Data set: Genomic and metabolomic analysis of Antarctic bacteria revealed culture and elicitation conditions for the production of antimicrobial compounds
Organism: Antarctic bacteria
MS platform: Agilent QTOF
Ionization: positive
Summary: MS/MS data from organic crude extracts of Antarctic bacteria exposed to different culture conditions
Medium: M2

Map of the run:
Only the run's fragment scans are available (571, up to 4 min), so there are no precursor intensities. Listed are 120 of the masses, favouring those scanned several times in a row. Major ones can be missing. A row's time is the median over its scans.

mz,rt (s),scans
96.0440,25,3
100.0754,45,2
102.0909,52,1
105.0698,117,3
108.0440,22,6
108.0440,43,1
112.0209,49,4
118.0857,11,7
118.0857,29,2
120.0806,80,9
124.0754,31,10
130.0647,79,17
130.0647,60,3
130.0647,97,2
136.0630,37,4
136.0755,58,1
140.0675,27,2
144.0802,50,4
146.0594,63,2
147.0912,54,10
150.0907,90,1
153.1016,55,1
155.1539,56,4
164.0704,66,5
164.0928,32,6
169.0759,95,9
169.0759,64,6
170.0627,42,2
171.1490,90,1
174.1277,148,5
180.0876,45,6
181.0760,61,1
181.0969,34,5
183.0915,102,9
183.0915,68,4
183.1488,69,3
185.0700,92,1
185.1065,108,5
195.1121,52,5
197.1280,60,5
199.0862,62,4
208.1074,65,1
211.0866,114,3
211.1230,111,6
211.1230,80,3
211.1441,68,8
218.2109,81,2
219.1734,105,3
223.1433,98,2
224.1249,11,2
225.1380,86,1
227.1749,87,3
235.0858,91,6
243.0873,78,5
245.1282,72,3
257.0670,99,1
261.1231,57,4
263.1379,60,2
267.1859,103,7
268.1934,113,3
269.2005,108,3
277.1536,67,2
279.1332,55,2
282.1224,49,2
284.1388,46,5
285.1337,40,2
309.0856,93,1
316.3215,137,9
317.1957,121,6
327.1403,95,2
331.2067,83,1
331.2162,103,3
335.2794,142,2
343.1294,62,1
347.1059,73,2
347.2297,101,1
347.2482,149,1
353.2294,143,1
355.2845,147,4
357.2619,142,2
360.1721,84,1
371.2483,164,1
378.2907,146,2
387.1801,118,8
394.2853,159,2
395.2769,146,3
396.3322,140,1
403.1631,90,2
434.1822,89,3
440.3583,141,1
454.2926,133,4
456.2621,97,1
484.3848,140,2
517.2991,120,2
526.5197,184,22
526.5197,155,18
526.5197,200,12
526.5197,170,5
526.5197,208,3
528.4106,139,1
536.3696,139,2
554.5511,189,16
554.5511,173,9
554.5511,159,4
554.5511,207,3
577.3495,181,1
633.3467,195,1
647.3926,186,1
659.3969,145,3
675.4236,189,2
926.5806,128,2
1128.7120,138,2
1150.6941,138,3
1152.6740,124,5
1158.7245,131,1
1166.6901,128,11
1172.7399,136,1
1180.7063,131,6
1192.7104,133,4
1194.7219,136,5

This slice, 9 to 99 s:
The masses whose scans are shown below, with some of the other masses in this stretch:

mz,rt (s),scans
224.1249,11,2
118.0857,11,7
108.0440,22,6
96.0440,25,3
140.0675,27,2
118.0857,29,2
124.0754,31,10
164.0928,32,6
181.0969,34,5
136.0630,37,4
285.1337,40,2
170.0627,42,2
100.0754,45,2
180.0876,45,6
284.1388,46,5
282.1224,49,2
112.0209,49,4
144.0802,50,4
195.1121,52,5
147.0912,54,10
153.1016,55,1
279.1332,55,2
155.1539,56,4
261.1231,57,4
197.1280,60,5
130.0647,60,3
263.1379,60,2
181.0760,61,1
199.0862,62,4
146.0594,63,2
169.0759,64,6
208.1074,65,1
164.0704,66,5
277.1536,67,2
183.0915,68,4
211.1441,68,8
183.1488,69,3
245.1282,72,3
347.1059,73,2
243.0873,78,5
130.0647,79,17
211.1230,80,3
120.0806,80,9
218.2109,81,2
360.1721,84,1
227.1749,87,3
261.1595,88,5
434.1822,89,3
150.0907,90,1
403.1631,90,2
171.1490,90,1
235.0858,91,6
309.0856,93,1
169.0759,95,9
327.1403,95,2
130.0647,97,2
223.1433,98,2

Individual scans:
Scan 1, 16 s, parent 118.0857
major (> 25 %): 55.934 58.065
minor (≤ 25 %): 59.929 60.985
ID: Ion formula C5H12NO2+; adduct and structure open.

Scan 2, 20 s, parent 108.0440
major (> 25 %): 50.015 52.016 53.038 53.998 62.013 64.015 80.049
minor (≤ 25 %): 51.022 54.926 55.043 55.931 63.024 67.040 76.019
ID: Peaks explained: 53.998 C2NO+, 52.016 C3H2N+. Ion formula C6H6NO+; adduct and structure open.

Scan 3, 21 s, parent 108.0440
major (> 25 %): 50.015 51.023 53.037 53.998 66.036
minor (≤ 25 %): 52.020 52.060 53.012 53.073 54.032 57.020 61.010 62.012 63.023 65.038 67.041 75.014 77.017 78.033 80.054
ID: Peaks explained: 65.038 C5H5+, 53.998 C2NO+, 53.037 C4H5+, 51.023 C4H3+. Ion formula C6H6NO+; adduct and structure open.

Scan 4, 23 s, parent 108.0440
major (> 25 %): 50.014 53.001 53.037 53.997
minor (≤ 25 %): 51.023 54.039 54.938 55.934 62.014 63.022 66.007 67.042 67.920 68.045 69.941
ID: Ion formula C6H6NO+; adduct and structure open.

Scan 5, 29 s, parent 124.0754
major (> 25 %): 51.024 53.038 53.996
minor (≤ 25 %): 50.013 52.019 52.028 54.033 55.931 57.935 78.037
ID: Fragment formulas: 54.033 C3H4N+, 53.996 C2NO+, 53.038 C4H5+, 52.019 C3H2N+, 51.024 C4H3+. Ion C7H10NO+, likely [M+H]+ of C7H9NO; structure open.

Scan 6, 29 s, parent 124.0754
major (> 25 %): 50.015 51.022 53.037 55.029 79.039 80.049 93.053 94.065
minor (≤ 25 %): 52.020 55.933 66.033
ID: Assigned product ions: 80.049 C5H6N+, 53.037 C4H5+, 51.022 C4H3+. Ion C7H10NO+, likely [M+H]+ of C7H9NO; structure open.
Structure candidates for C7H9NO [M+H]+, most likely first: 4-Methoxyaniline, COc1ccc(N)cc1: 47%; 4-amino-2-methylphenol, Cc1cc(N)ccc1O: 5%; 2,6-dimethyl-1-oxidopyridin-1-ium, Cc1cccc(C)[n+]1[O-]: 4%; something else: 44%

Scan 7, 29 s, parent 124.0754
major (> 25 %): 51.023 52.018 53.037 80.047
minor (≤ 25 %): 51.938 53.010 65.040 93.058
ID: Assigned product ions: 53.037 C4H5+, 52.018 C3H2N+, 51.023 C4H3+. Ion C7H10NO+, likely [M+H]+ of C7H9NO; structure open.

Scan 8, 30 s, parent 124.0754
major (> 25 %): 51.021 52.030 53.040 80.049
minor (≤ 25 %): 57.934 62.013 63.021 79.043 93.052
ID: Fragments: 80.049 C5H6N+, 53.040 C4H5+, 51.021 C4H3+. Ion C7H10NO+, likely [M+H]+ of C7H9NO; structure open.

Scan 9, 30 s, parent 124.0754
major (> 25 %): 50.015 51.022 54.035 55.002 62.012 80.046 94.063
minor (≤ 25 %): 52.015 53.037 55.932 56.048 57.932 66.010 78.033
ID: Assigned ions: 54.035 C3H4N+, 53.037 C4H5+, 51.022 C4H3+. Ion C7H10NO+, likely [M+H]+ of C7H9NO; structure open.

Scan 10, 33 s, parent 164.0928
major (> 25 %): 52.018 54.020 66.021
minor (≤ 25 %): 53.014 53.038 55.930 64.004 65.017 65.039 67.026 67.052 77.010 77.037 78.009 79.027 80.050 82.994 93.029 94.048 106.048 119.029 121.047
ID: Assigned product ions: 80.050 C5H6N+, 53.038 C4H5+, 53.014 C2HN2+, 52.018 C3H2N+. Ion C7H10N5+, likely [M+H]+ of C7H9N5; structure open.
Structure candidates for C7H9N5 [M+H]+, most likely first: 6-dimethylaminopurine, CN(C)c1ncnc2nc[nH]c12: 43%; N,N-dimethylpurin-4-amine, CN(C)C12N=CN=CC1=NC=N2: 5%; something else: 52%

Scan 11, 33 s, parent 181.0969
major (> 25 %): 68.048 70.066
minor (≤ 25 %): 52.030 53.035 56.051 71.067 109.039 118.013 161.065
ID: Fragments: 70.066 C4H8N+, 68.048 C4H6N+. Ion formula C9H13N2O2+; adduct and structure open.

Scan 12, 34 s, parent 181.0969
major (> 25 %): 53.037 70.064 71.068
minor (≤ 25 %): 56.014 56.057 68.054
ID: Assigned product ions: 70.064 C4H8N+, 53.037 C4H5+. Ion formula C9H13N2O2+; adduct and structure open.

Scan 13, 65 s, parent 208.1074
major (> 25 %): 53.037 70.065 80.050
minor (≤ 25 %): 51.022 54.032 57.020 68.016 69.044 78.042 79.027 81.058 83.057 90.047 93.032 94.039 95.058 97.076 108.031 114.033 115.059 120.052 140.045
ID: Ion formula probably C10H14N3O2+.

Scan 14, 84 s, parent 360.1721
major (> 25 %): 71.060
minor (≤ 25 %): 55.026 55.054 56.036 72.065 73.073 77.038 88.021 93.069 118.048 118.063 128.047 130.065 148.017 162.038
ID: By mass alone: 130.065 C9H8N+, 71.060 C3H7N2+, 55.054 C4H7+. No formula scored well. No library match.

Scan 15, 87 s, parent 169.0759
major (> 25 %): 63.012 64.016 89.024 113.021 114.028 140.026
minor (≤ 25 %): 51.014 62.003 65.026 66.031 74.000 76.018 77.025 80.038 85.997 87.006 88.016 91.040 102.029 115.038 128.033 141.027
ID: Ion formula C11H9N2+; adduct and structure open. This scan alone may not settle the call. Much of the strong signal is not assigned to this ion.

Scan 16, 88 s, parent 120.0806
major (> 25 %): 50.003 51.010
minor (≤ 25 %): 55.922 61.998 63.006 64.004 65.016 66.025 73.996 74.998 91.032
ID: Ion formula C8H10N+; adduct and structure open.

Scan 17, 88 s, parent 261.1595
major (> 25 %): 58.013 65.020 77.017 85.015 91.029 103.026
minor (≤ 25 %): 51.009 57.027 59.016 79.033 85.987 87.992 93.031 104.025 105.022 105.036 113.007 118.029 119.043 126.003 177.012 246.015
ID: Ion formula probably C15H21N2O2+. This scan alone may not settle the call. Much of the strong signal is not assigned to this ion.

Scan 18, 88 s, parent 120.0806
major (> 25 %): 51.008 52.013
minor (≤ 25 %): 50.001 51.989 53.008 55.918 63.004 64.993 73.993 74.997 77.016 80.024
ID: Ion formula probably C8H10N+. This scan alone may not settle the call. Much of the strong signal is not assigned to this ion.

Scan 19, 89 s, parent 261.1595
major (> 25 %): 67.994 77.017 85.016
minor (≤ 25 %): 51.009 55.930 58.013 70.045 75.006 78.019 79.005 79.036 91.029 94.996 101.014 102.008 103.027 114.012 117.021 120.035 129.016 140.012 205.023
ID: Ion formula probably C15H21N2O2+. This scan alone may not settle the call. Much of the strong signal is not assigned to this ion.

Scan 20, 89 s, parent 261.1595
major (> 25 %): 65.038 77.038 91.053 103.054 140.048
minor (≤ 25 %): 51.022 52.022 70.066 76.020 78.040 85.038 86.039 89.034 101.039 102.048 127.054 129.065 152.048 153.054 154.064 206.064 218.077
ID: Ion C15H21N2O2+, likely [M+H]+ of C15H20N2O2; structure open. This scan alone may not settle the call.

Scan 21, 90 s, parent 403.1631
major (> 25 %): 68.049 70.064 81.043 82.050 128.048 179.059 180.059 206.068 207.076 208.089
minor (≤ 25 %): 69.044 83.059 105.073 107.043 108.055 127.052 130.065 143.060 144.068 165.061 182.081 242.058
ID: By mass alone: 130.065 C9H8N+, 70.064 C4H8N+, 69.044 C3H5N2+. Commonly read as 130.065 (indole methylene), 70.064 (proline immonium), though other structures fit. No formula scored well. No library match.

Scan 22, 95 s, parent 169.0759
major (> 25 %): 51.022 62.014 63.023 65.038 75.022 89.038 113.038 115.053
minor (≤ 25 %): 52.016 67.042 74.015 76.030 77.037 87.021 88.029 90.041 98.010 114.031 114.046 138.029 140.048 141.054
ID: Assigned ions: 115.053 C9H7+, 113.038 C9H5+, 89.038 C7H5+, 65.038 C5H5+, 63.023 C5H3+, 51.022 C4H3+. Ion formula C11H9N2+; adduct and structure open.

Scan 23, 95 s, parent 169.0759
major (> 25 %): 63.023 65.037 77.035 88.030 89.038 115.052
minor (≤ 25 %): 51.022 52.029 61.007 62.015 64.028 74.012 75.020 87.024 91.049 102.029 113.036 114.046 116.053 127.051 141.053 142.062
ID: Peaks explained: 89.038 C7H5+, 65.037 C5H5+, 63.023 C5H3+, 51.022 C4H3+. [M+H]+ of C11H8N2; best candidate, uncertain: Norharman, c1ccc2c(c1)[nH]c1cnccc12.
Structure candidates for C11H8N2 [M+H]+, most likely first: Norharman, c1ccc2c(c1)[nH]c1cnccc12: 53%; C1=Cc2c[nH]c3cccc(c23)C=N1: 4%; something else: 43%

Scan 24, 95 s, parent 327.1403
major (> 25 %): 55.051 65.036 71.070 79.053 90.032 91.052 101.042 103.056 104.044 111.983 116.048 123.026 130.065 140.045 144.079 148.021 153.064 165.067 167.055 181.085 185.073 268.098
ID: Mass differences fit C6H10O4 to 181.085. By mass alone: 130.065 C9H8N+. Commonly read as 130.065 (indole methylene), though other structures fit. No formula scored well. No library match.

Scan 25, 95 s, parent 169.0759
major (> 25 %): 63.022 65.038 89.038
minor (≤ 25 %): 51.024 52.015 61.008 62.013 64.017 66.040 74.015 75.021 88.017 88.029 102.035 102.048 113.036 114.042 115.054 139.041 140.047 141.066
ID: Fragment formulas: 89.038 C7H5+, 65.038 C5H5+, 63.022 C5H3+. Ion formula C11H9N2+; adduct and structure open.

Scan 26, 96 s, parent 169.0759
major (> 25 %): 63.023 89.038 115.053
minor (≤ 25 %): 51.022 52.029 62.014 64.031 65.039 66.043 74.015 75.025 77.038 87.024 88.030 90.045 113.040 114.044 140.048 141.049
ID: Peaks explained: 140.048 C10H6N+, 115.053 C9H7+, 89.038 C7H5+, 63.023 C5H3+. Ion formula C11H9N2+; adduct and structure open.

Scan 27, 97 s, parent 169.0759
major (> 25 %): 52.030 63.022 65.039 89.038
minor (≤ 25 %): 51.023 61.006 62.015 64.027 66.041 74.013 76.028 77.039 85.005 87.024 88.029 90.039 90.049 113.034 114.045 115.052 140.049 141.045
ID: Peaks explained: 89.038 C7H5+, 65.039 C5H5+, 63.022 C5H3+. Ion formula C11H9N2+; adduct and structure open.

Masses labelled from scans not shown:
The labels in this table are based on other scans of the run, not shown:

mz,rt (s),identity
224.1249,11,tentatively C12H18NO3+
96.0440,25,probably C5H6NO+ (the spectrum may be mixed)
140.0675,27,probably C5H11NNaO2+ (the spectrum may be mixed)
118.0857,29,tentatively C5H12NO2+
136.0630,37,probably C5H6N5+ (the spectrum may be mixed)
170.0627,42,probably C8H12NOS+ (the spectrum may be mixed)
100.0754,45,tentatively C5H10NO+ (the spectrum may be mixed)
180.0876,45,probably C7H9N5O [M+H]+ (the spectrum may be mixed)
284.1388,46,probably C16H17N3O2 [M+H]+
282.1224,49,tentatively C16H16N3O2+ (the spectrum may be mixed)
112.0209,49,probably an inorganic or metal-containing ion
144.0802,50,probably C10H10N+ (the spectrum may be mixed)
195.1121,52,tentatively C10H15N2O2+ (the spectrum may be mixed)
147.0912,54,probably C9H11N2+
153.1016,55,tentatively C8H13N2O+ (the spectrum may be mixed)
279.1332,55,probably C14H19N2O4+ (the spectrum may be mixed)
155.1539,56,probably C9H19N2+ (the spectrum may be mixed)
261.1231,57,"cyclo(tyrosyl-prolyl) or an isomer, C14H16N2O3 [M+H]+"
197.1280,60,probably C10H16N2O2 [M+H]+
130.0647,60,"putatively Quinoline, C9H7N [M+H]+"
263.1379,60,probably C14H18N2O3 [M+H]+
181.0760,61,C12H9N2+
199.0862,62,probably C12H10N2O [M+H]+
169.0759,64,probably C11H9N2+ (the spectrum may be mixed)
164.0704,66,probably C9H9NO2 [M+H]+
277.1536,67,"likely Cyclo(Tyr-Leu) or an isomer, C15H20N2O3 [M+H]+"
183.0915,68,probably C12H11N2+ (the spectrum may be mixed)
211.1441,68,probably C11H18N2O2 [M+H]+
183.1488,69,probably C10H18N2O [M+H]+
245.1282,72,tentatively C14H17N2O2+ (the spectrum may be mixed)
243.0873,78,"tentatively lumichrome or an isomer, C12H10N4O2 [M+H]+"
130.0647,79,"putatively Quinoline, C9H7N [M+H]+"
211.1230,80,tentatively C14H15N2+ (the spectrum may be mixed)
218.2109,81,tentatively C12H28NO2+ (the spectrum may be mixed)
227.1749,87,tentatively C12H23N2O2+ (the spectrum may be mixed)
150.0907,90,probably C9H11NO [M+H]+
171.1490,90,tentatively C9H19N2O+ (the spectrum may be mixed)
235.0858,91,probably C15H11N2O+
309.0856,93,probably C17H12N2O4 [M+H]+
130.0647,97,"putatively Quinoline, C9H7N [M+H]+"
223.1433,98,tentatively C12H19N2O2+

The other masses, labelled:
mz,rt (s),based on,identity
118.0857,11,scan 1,C5H12NO2+
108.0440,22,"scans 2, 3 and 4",C6H6NO+
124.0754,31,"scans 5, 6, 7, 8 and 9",probably C7H9NO [M+H]+
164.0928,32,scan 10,probably C7H9N5 [M+H]+
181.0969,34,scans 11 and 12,C9H13N2O2+
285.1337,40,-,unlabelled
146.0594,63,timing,probably [M+H-H2O]+ of the molecule that gives 164.0704 (C9H9NO2)
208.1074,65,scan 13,tentatively C10H14N3O2+
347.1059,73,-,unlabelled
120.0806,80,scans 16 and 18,C8H10N+
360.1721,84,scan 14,unlabelled
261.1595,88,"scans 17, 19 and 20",probably C15H20N2O2 [M+H]+
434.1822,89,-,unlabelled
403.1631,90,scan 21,unlabelled
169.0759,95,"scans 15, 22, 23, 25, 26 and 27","tentatively Norharman, C11H8N2 [M+H]+"
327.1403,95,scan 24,unlabelled

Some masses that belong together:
- At 66 s, 2 masses probably come from one molecule, C9H9NO2: 164.0704 [M+H]+ and 146.0594 [M+H-H2O]+.